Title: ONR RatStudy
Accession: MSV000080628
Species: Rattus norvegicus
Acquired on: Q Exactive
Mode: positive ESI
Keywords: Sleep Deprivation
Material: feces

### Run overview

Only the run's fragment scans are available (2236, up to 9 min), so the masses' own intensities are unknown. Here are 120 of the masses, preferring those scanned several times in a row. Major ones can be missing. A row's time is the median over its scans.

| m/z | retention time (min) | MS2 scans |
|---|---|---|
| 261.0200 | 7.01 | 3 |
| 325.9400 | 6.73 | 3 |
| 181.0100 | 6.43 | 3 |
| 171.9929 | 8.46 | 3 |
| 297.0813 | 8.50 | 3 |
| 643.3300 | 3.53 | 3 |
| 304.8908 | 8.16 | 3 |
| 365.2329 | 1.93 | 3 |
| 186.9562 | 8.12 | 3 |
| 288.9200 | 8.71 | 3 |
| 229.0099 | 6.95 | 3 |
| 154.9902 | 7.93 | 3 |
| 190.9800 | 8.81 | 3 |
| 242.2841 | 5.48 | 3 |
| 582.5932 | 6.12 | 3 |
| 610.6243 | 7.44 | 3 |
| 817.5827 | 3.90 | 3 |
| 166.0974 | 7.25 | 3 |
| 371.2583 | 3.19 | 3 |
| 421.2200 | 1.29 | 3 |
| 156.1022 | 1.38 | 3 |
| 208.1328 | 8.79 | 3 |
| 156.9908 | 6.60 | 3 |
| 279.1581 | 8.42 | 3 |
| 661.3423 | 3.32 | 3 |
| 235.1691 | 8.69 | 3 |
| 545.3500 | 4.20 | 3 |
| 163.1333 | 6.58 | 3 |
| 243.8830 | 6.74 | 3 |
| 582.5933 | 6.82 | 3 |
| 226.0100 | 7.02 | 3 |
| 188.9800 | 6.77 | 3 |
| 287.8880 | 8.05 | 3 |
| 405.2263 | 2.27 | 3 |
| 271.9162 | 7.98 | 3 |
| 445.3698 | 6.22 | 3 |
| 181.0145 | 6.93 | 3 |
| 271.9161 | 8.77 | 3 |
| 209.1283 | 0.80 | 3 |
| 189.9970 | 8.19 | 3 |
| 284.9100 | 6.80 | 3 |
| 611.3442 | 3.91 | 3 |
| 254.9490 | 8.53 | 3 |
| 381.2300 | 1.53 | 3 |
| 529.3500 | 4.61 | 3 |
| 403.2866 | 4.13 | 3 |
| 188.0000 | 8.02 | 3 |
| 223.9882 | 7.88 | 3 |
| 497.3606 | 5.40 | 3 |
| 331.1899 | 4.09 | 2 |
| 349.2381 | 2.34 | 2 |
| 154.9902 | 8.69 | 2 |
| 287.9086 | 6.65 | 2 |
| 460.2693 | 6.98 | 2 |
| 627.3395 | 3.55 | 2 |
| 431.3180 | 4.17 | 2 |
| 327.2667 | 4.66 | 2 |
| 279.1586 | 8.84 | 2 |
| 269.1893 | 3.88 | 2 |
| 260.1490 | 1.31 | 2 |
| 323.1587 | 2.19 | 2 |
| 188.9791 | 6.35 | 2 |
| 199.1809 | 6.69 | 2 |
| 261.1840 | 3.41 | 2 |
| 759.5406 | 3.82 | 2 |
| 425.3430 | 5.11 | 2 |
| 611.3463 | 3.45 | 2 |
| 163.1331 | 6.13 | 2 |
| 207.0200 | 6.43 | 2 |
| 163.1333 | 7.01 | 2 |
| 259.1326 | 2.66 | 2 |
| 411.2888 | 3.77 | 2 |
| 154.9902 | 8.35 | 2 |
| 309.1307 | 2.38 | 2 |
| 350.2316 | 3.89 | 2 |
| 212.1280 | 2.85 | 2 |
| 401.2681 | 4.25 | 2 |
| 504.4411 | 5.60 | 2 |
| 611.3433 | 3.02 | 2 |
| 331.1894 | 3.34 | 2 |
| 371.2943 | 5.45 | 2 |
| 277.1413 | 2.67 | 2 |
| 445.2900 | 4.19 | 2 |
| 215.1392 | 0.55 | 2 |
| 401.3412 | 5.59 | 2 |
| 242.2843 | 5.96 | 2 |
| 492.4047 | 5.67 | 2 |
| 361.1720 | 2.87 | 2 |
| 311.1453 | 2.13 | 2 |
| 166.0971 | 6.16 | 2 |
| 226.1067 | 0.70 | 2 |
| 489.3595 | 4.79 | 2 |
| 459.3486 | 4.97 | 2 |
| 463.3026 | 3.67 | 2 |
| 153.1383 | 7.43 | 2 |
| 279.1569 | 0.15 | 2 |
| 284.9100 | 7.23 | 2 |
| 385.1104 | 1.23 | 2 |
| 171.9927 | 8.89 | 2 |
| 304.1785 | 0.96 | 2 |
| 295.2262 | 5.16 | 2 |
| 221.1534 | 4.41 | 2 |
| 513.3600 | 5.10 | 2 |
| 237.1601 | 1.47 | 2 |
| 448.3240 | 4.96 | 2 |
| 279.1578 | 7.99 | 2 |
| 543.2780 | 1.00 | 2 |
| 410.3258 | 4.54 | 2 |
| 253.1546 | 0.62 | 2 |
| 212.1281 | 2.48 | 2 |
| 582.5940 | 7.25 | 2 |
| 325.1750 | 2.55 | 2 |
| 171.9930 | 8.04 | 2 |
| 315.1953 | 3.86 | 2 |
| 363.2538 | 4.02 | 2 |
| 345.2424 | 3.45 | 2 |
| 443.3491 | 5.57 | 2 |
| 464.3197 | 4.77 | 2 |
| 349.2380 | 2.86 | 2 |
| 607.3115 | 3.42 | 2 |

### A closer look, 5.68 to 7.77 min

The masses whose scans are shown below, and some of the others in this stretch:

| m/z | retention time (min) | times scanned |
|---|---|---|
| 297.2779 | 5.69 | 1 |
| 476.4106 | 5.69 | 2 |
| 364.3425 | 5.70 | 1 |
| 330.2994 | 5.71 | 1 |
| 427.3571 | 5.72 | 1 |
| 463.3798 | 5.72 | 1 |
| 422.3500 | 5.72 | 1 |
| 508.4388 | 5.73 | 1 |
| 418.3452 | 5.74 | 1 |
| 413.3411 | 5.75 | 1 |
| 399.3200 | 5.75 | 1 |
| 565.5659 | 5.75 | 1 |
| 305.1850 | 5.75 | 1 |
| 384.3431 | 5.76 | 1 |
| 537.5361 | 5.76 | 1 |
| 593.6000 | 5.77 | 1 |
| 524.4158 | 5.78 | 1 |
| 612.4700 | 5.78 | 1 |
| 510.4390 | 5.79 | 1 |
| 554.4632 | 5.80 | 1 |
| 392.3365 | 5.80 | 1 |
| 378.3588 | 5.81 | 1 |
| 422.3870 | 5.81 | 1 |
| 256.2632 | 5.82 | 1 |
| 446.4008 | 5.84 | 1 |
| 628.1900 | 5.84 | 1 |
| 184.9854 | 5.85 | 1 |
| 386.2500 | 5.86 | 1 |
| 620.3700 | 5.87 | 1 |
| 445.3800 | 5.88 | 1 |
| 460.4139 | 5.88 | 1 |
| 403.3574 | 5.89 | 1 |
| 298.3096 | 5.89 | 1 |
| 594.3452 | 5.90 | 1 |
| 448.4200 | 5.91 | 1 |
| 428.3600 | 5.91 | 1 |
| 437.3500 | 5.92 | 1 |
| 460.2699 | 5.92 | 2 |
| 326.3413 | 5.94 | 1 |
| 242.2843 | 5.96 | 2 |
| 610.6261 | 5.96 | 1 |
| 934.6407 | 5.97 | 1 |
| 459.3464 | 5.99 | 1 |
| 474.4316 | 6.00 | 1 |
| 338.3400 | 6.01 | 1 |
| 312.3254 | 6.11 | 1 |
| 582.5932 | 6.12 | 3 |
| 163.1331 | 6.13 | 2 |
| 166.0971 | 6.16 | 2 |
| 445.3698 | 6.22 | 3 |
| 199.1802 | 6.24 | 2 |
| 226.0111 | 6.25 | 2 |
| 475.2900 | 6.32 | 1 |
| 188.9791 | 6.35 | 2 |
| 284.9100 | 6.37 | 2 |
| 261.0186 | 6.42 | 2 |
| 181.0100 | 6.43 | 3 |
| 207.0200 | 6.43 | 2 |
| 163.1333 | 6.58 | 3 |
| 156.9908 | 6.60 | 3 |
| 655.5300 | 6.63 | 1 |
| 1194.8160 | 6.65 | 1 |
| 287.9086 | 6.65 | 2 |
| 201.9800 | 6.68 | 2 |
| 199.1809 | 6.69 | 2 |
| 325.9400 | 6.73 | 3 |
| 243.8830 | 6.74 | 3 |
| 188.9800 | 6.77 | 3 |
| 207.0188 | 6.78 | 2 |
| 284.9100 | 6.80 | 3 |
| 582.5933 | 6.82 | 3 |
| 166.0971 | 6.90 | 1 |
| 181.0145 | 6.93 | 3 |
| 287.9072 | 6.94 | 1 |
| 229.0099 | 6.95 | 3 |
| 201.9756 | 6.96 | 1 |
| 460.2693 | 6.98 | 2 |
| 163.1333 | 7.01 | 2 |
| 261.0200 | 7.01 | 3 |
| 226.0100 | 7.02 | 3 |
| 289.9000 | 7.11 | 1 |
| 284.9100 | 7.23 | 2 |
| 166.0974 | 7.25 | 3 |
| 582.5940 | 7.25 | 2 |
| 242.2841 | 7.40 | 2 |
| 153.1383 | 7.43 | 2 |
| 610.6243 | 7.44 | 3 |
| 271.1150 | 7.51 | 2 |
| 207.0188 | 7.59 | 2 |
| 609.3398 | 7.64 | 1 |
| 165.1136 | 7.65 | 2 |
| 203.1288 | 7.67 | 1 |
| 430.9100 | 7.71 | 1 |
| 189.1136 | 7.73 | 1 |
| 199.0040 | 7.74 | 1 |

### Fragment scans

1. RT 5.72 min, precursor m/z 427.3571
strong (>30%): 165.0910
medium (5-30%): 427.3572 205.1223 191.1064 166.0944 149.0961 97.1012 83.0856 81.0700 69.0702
C29H47O2+; most likely C29H46O2 as [M+H]+. No structure assigned. Likely class: Prenol lipids.
Structure candidates for C29H46O2 [M+H]+, most likely first: CC(C)=CCCC(C)=CCCC(C)CCCC1(C)CCc2c(C)c(O)c(C)c(C)c2O1, p=0.49; other, p=0.51
Annotated peaks: 427.3572 = C29H47O2+ (precursor); 205.1223 = C13H17O2+; 191.1064 = C12H15O2+; 165.0910 = C10H13O2+; 149.0961 = C10H13O+; 97.1012 = C7H13+; 83.0856 = C6H11+; 81.0700 = C6H9+; 69.0702 = C5H9+

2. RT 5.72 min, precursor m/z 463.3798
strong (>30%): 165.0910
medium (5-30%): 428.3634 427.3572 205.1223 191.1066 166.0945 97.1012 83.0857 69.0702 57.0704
[M+H]+ of C29H50O4; a weak lead is Cc1c(C)c2c(c(C)c1O)CCC(C)(CCCC(C)CCCC(C)(O)CCCC(C)(C)O)O2 or something close to it. Likely class: Prenol lipids.
Structure candidates for C29H50O4 [M+H]+, most likely first: Cc1c(C)c2c(c(C)c1O)CCC(C)(CCCC(C)CCCC(C)(O)CCCC(C)(C)O)O2, p=0.15; Cc1c(C)c2c(c(C)c1O)CCC(C)(CCCC(C)CC(O)CC(C)CCCC(C)(C)O)O2, p=0.05; other, p=0.80
Annotated peaks: 428.3634 = C29H48O2+•; 427.3572 = C29H47O2+ (loss of 2 H2O); 205.1223 = C13H17O2+; 191.1066 = C12H15O2+; 165.0910 = C10H13O2+; 97.1012 = C7H13+; 83.0857 = C6H11+; 69.0702 = C5H9+; 57.0704 = C4H9+

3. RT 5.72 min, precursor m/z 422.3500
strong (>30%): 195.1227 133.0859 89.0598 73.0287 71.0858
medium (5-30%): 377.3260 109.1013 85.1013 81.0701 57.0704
C22H48NO6+; most likely C22H44O6 as [M+NH4]+. No structure assigned. Likely class: Carboxylic acids and derivatives.
Structure candidates for C22H44O6 [M+NH4]+, most likely first: CCCCCCCCCCCCCOCCOCCOCCOCCOC=O (in silico), p=0.20; other, p=0.80
Annotated peaks: 377.3260 = C21H45O5+ (loss of CH3NO); 195.1227 = C8H19O5+; 109.1013 = C8H13+; 85.1013 = C6H13+; 81.0701 = C6H9+; 73.0287 = C3H5O2+; 71.0858 = C5H11+; 57.0704 = C4H9+

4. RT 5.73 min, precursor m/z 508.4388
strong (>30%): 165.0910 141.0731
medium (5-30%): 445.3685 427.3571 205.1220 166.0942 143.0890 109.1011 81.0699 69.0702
Best ion formula, uncertain: C31H58NO4+. A better scan would help confirm this.
Annotated peaks: 445.3685 = C29H49O3+; 427.3571 = C29H47O2+; 205.1220 = C13H17O2+; 165.0910 = C10H13O2+; 109.1011 = C8H13+; 81.0699 = C6H9+; 69.0702 = C5H9+

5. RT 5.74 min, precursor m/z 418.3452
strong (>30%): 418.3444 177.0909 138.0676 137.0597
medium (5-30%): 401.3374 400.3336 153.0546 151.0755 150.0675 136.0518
Mass differences fit H2O to 400.3336. No confident formula. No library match.

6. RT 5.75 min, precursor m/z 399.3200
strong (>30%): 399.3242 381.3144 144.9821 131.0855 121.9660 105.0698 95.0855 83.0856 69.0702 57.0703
Fragments with one fitting formula: 131.0855 C10H11+, 105.0698 C8H9+, 95.0855 C7H11+, 83.0856 C6H11+, 69.0702 C5H9+, 57.0703 C4H9+. No confident formula. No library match.

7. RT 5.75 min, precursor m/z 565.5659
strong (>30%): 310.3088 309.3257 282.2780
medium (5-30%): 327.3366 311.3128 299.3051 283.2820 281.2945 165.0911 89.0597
[M+H]+ of C36H72N2O2; probably N-[2-(hexadecanoylamino)ethyl]octadecanamide, CCCCCCCCCCCCCCCCCC(=O)NCCNC(=O)CCCCCCCCCCCCCCC or a near isomer.
Annotated peaks: 327.3366 = C20H43N2O+; 310.3088 = C20H40NO+; 309.3257 = C20H41N2+; 299.3051 = C18H39N2O+; 282.2780 = C18H36NO+; 281.2945 = C18H37N2+; 165.0911 = C10H13O2+

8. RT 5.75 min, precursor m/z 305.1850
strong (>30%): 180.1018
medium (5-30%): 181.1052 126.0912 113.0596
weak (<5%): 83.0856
Formula candidates: C17H25N2O3+, score 0.75. Top candidate: [M+H]+ of C17H24N2O3. Assuming C17H25N2O3+: peaks explained: 180.1018 C10H14NO2+, 126.0912 C7H12NO+, 113.0596 C6H9O2+, 83.0856 C6H11+. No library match.

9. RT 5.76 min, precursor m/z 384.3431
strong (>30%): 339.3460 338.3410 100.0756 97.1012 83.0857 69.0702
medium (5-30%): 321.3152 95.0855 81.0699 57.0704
Fragments with one fitting formula: 97.1012 C7H13+, 95.0855 C7H11+, 83.0857 C6H11+, 81.0699 C6H9+, 69.0702 C5H9+, 57.0704 C4H9+. No confident formula. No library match.

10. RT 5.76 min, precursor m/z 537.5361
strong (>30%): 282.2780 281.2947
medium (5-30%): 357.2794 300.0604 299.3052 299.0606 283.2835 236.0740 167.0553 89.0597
[M+H]+ of C34H68N2O2; a weak lead is N-[2-(hexadecanoylamino)ethyl]hexadecanamide, CCCCCCCCCCCCCCCC(=O)NCCNC(=O)CCCCCCCCCCCCCCC or something close to it. A better scan would help confirm this.
Annotated peaks: 299.3052 = C18H39N2O+; 282.2780 = C18H36NO+; 281.2947 = C18H37N2+

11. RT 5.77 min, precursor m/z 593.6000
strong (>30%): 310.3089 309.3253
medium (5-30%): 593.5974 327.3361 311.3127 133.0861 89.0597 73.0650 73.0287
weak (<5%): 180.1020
[M+H]+ of C38H76N2O2; probably CCCCCCCCCCCCCCCCCC(=O)NCCNC(=O)CCCCCCCCCCCCCCCCC or a near isomer. Likely class: Fatty Acyls.
Annotated peaks: 593.5974 = C38H77N2O2+ (precursor); 327.3361 = C20H43N2O+; 310.3089 = C20H40NO+; 309.3253 = C20H41N2+; 73.0650 = C4H9O+; 73.0287 = C3H5O2+

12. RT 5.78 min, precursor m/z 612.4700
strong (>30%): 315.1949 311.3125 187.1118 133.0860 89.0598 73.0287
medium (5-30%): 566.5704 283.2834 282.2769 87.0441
C31H66NO10+; most likely C31H62O10 as [M+NH4]+. No structure assigned. A better scan would help confirm this.
Annotated peaks: 315.1949 = C20H27O3+; 187.1118 = C13H15O+; 133.0860 = C6H13O3+; 89.0598 = C4H9O2+; 87.0441 = C4H7O2+; 73.0287 = C3H5O2+

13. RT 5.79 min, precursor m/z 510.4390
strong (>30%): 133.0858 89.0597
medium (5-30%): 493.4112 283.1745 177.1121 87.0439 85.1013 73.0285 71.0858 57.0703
[M+NH4]+ of C27H56O7; a weak lead is CCCCCCCCCCCCCCCOCCOCCOCCOCCOCCOCCO or something close to it. Likely class: Organooxygen compounds.
Annotated peaks: 493.4112 = C27H57O7+ (loss of NH3); 283.1745 = C12H27O7+; 87.0439 = C4H7O2+; 85.1013 = C6H13+; 73.0285 = C3H5O2+; 71.0858 = C5H11+; 57.0703 = C4H9+

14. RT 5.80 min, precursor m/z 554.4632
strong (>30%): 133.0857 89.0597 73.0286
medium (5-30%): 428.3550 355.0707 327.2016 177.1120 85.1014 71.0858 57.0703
[M+NH4]+ of C29H60O8; a weak lead is CCCCCCCCCCCCCCCOCCOCCOCCOCCOCCOCCOCCO or something close to it. Likely class: Organooxygen compounds.
Annotated peaks: 327.2016 = C14H31O8+; 85.1014 = C6H13+; 73.0286 = C3H5O2+; 71.0858 = C5H11+; 57.0703 = C4H9+

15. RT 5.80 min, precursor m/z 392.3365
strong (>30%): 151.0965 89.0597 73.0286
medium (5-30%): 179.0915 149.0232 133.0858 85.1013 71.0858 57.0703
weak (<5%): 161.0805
C21H46NO5+; most likely C21H42O5 as [M+NH4]+. No structure assigned.
Structure candidates for C21H42O5 [M+NH4]+, most likely first: CCCCCCCCCCCCCCOCCOCCOCCOC=O (in silico), p=0.17; other, p=0.83
Annotated peaks: 179.0915 = C7H15O5+; 161.0805 = C7H13O4+; 151.0965 = C6H15O4+; 85.1013 = C6H13+; 73.0286 = C3H5O2+; 71.0858 = C5H11+; 57.0703 = C4H9+

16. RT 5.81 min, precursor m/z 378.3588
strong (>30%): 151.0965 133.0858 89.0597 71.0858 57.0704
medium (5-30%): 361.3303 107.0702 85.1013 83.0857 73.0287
[M+NH4]+ of C21H44O4; a weak lead is 2-[2-(2-pentadecoxyethoxy)ethoxy]ethanol, CCCCCCCCCCCCCCCOCCOCCOCCO or something close to it. Likely class: Organooxygen compounds.
Annotated peaks: 361.3303 = C21H45O4+ (loss of NH3); 151.0965 = C6H15O4+; 107.0702 = C4H11O3+; 85.1013 = C6H13+; 83.0857 = C6H11+; 73.0287 = C3H5O2+; 71.0858 = C5H11+; 57.0704 = C4H9+

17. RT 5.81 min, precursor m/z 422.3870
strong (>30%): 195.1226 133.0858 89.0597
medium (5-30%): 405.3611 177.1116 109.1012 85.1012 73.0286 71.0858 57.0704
Mass differences fit NH3 to 405.3611. Fragments with one fitting formula: 109.1012 C8H13+, 89.0597 C4H9O2+, 85.1012 C6H13+, 73.0286 C3H5O2+, 71.0858 C5H11+, 57.0704 C4H9+. Often a marker: 89.0597 (polyethylene glycol unit); isomers are possible. No confident formula. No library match.

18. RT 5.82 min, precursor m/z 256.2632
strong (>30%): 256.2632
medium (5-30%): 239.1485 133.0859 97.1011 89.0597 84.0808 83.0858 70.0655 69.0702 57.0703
C16H34NO+; most likely C16H33NO as [M+H]+. No structure assigned.
Annotated peaks: 256.2632 = C16H34NO+ (precursor); 97.1011 = C7H13+; 84.0808 = C5H10N+; 83.0858 = C6H11+; 70.0655 = C4H8N+; 69.0702 = C5H9+; 57.0703 = C4H9+

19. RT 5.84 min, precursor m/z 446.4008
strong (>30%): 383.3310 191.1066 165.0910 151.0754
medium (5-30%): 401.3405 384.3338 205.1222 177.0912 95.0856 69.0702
Fragments with one fitting formula: 95.0856 C7H11+, 69.0702 C5H9+. Formula candidates: C29H52NO2+, score 0.24. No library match.

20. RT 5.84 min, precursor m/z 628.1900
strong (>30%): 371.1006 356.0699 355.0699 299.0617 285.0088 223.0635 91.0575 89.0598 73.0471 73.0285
Likely siloxane background ion.

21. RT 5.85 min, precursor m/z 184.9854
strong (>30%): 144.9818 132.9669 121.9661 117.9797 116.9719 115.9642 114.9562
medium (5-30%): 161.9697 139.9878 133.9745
Likely inorganic or metal-containing ion.

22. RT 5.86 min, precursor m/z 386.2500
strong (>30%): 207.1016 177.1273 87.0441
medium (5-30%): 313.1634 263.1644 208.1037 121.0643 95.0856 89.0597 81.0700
Fragments with one fitting formula: 95.0856 C7H11+, 89.0597 C4H9O2+, 87.0441 C4H7O2+, 81.0700 C6H9+. No confident formula. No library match.

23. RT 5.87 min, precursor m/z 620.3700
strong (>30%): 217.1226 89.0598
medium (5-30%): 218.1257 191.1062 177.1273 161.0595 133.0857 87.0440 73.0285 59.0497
Fragments with one fitting formula: 89.0598 C4H9O2+, 87.0440 C4H7O2+, 73.0285 C3H5O2+, 59.0497 C3H7O+. Often a marker: 89.0598 (polyethylene glycol unit); isomers are possible. No confident formula. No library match.

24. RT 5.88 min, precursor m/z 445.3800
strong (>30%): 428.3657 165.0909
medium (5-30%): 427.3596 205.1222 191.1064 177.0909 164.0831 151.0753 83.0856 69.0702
Fragments with one fitting formula: 83.0856 C6H11+, 69.0702 C5H9+. No confident formula. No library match.

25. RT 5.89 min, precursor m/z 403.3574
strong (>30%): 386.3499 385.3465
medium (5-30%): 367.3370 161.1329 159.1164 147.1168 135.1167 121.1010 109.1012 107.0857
Best ion formula, uncertain: C27H47O2+.
Structure candidates for C27H46O2 [M+H]+, most likely first: 7alpha-Hydroxycholesterol, CC(C)CCCC(C)C1CCC2C3C(O)C=C4CC(O)CCC4(C)C3CCC12C, p=0.27; CC(C)CCCC(C)C1CCC2(O)C3CC=C4CC(O)CCC4(C)C3CCC12C, p=0.13; 5Alpha-Cholestan-3Beta-Ol-6-One, CC(C)CCCC(C)C1CCC2C3CC(=O)C4CC(O)CCC4(C)C3CCC12C, p=0.08; CCCCCCCCC1CCC2C3CC(=O)C4CC(O)CCC4(C)C3CCC12C, p=0.05; 5a-hydroxy-6-ketocholestane, CC(C)CCCC(C)C1CCC2C3CC(=O)C4(O)CCCCC4(C)C3CCC12C, p=0.03; other, p=0.44
Annotated peaks: 385.3465 = C27H45O+ (loss of H2O); 367.3370 = C27H43+ (loss of 2 H2O); 161.1329 = C12H17+; 159.1164 = C12H15+; 147.1168 = C11H15+; 135.1167 = C10H15+; 109.1012 = C8H13+; 107.0857 = C8H11+

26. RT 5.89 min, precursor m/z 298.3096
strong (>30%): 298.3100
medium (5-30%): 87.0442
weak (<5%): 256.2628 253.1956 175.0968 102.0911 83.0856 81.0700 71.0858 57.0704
C19H40NO+; most likely C19H39NO as [M+H]+. No structure assigned.

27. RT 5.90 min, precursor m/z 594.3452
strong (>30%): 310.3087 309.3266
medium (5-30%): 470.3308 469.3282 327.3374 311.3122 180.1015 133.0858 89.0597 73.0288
Fragments with one fitting formula: 89.0597 C4H9O2+, 73.0288 C3H5O2+. No confident formula. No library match.

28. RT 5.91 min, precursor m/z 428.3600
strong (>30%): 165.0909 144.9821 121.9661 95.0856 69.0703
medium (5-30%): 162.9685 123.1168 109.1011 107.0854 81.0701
Fragments with one fitting formula: 123.1168 C9H15+, 109.1011 C8H13+, 107.0854 C8H11+, 95.0856 C7H11+, 81.0701 C6H9+, 69.0703 C5H9+. No confident formula. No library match.

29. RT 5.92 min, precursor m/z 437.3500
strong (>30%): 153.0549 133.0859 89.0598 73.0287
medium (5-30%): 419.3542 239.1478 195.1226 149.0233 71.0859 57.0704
Fragments with one fitting formula: 153.0549 C8H9O3+, 89.0598 C4H9O2+, 73.0287 C3H5O2+, 71.0859 C5H11+, 57.0704 C4H9+. Often a marker: 89.0598 (polyethylene glycol unit); isomers are possible. No confident formula. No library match.

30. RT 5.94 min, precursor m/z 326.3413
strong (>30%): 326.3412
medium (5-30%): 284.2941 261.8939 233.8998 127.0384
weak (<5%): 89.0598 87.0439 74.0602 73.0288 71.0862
Ion formula C21H44NO+; adduct and structure open. A better scan would help confirm this.

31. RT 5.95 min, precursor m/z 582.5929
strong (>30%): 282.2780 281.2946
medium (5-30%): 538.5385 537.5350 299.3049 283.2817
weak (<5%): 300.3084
[M+NH4]+ of C36H72N2O2; probably N-[2-(hexadecanoylamino)ethyl]octadecanamide, CCCCCCCCCCCCCCCCCC(=O)NCCNC(=O)CCCCCCCCCCCCCCC or a near isomer.
Annotated peaks: 537.5350 = C34H69N2O2+ (loss of C2H7N); 299.3049 = C18H39N2O+; 282.2780 = C18H36NO+; 281.2946 = C18H37N2+

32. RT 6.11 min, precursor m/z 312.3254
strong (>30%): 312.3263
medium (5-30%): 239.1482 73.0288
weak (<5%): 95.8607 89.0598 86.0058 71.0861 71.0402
Best ion formula, uncertain: C20H42NO+. A better scan would help confirm this.

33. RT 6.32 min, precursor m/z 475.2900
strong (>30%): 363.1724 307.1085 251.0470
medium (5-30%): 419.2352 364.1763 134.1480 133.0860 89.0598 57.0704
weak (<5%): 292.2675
Fragments with one fitting formula: 89.0598 C4H9O2+, 57.0704 C4H9+. No confident formula. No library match.

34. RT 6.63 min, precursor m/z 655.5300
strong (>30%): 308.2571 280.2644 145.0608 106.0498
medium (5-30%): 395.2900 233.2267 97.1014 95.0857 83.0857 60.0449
C37H71N2O7+; most likely C37H70N2O7 as [M+H]+. No structure assigned.
Annotated peaks: 395.2900 = C22H39N2O4+; 308.2571 = C19H34NO2+; 280.2644 = C18H34NO+; 233.2267 = C17H29+; 145.0608 = C5H9N2O3+; 106.0498 = C3H8NO3+; 97.1014 = C7H13+; 95.0857 = C7H11+; 83.0857 = C6H11+; 60.0449 = C2H6NO+

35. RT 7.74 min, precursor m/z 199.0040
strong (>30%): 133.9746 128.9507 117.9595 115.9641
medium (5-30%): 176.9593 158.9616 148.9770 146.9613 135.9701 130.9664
Likely inorganic or metal-containing ion.

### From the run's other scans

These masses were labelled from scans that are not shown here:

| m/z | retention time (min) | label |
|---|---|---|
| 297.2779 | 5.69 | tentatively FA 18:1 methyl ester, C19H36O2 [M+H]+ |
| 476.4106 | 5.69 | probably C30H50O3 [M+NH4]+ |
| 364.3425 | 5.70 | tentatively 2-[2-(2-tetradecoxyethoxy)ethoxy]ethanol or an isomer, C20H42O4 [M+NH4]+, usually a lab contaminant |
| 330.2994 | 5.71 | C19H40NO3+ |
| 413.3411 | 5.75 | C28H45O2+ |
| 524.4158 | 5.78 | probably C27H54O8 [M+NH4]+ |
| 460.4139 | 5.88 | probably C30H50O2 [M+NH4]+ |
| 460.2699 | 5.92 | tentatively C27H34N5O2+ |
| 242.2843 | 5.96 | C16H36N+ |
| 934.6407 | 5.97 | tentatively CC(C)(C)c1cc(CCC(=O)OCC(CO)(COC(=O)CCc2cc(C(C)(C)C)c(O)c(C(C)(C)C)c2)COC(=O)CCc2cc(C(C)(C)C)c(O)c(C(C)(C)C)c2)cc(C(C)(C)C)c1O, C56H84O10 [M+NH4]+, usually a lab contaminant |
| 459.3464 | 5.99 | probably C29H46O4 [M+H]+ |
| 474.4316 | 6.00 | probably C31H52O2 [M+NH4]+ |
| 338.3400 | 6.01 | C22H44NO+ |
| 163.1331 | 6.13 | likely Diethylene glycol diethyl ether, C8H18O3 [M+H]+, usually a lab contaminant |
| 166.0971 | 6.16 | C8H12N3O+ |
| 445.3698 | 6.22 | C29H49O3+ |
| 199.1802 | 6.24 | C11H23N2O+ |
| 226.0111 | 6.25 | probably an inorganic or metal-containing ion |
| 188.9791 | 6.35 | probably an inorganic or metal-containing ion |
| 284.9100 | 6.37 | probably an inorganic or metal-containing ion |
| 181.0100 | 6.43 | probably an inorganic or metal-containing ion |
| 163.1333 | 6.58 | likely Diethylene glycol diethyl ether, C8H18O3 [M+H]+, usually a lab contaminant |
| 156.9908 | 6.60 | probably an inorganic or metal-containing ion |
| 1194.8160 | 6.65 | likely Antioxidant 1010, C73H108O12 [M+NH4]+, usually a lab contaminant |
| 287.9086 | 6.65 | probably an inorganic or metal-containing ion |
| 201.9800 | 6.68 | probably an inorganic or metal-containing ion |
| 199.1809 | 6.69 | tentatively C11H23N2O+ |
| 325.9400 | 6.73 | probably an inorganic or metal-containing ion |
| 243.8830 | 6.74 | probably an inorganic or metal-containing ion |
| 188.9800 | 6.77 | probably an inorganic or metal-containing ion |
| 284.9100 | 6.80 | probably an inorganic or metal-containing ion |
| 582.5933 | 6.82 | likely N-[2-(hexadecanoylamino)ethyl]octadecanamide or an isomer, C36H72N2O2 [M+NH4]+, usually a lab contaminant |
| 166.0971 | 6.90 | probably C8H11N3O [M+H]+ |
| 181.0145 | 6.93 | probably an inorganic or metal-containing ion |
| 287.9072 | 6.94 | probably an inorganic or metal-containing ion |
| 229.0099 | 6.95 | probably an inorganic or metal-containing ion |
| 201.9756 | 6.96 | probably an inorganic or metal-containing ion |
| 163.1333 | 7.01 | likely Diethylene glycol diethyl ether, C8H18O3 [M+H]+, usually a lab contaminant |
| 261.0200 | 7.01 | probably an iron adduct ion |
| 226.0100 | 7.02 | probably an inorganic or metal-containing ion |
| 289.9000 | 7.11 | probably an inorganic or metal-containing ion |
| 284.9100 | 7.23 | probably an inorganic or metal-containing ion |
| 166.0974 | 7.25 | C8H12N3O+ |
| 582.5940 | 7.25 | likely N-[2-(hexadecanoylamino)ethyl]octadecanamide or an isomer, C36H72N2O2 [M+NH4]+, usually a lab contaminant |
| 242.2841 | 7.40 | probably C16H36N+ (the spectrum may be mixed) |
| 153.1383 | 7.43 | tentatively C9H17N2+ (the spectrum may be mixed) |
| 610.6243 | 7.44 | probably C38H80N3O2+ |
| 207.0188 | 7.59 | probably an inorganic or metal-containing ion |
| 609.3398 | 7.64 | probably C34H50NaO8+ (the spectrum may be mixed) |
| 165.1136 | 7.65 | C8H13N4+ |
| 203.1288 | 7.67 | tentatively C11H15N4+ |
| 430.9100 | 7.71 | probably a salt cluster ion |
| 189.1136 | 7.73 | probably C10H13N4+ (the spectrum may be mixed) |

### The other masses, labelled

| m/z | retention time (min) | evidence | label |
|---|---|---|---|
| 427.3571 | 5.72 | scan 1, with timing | probably [M+H-2H2O]+ of the molecule that gives 463.3798 (C29H50O4) |
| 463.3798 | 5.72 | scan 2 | tentatively Cc1c(C)c2c(c(C)c1O)CCC(C)(CCCC(C)CCCC(C)(O)CCCC(C)(C)O)O2 or an isomer, C29H50O4 [M+H]+ |
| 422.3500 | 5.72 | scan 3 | probably C22H44O6 [M+NH4]+ |
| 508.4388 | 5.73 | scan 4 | tentatively C31H58NO4+ |
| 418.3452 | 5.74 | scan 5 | unknown |
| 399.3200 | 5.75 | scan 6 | unknown |
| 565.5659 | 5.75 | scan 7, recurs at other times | likely N-[2-(hexadecanoylamino)ethyl]octadecanamide or an isomer, C36H72N2O2 [M+H]+, usually a lab contaminant (perhaps background, or a peak's tail) |
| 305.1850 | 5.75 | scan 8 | unknown |
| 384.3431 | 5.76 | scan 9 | unknown |
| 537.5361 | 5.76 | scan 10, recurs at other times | tentatively N-[2-(hexadecanoylamino)ethyl]hexadecanamide or an isomer, C34H68N2O2 [M+H]+, usually a lab contaminant (perhaps background, or a peak's tail) |
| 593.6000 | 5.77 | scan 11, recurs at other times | likely CCCCCCCCCCCCCCCCCC(=O)NCCNC(=O)CCCCCCCCCCCCCCCCC or an isomer, C38H76N2O2 [M+H]+, usually a lab contaminant (perhaps background, or a peak's tail) |
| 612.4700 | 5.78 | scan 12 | probably C31H62O10 [M+NH4]+ |
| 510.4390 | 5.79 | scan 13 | tentatively CCCCCCCCCCCCCCCOCCOCCOCCOCCOCCOCCO or an isomer, C27H56O7 [M+NH4]+, usually a lab contaminant |
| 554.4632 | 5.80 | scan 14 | tentatively CCCCCCCCCCCCCCCOCCOCCOCCOCCOCCOCCOCCO or an isomer, C29H60O8 [M+NH4]+, usually a lab contaminant |
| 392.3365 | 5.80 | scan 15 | probably C21H42O5 [M+NH4]+ |
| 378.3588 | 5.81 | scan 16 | tentatively 2-[2-(2-pentadecoxyethoxy)ethoxy]ethanol or an isomer, C21H44O4 [M+NH4]+, usually a lab contaminant |
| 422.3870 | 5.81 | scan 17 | unknown |
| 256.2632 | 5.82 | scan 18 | probably C16H33NO [M+H]+ |
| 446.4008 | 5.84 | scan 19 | unknown |
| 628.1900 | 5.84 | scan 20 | probably a siloxane background ion |
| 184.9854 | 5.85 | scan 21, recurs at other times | probably an inorganic or metal-containing ion (perhaps background, or a peak's tail) |
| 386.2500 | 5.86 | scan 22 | unknown |
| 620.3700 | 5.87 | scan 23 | unknown |
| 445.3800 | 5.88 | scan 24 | unknown |
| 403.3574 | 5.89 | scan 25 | tentatively C27H47O2+ |
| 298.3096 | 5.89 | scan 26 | probably C19H39NO [M+H]+ |
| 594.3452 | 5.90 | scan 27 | unknown |
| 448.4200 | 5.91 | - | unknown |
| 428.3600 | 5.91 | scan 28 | unknown |
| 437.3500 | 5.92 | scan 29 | unknown |
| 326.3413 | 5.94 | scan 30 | probably C21H44NO+ |
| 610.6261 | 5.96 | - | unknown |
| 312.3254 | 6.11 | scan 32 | tentatively C20H42NO+ |
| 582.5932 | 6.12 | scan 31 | likely N-[2-(hexadecanoylamino)ethyl]octadecanamide or an isomer, C36H72N2O2 [M+NH4]+, usually a lab contaminant |
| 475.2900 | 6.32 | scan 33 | unknown |
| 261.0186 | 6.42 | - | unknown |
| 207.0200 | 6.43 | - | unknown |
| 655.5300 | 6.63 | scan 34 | probably C37H70N2O7 [M+H]+ |
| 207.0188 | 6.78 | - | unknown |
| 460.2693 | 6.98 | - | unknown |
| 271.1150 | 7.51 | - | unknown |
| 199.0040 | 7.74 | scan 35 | probably an inorganic or metal-containing ion |

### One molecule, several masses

- At 5.72 min, 2 masses probably come from one molecule, tentatively Cc1c(C)c2c(c(C)c1O)CCC(C)(CCCC(C)CCCC(C)(O)CCCC(C)(C)O)O2 or an isomer (C29H50O4): 463.3798 [M+H]+ and 427.3571 [M+H-2H2O]+.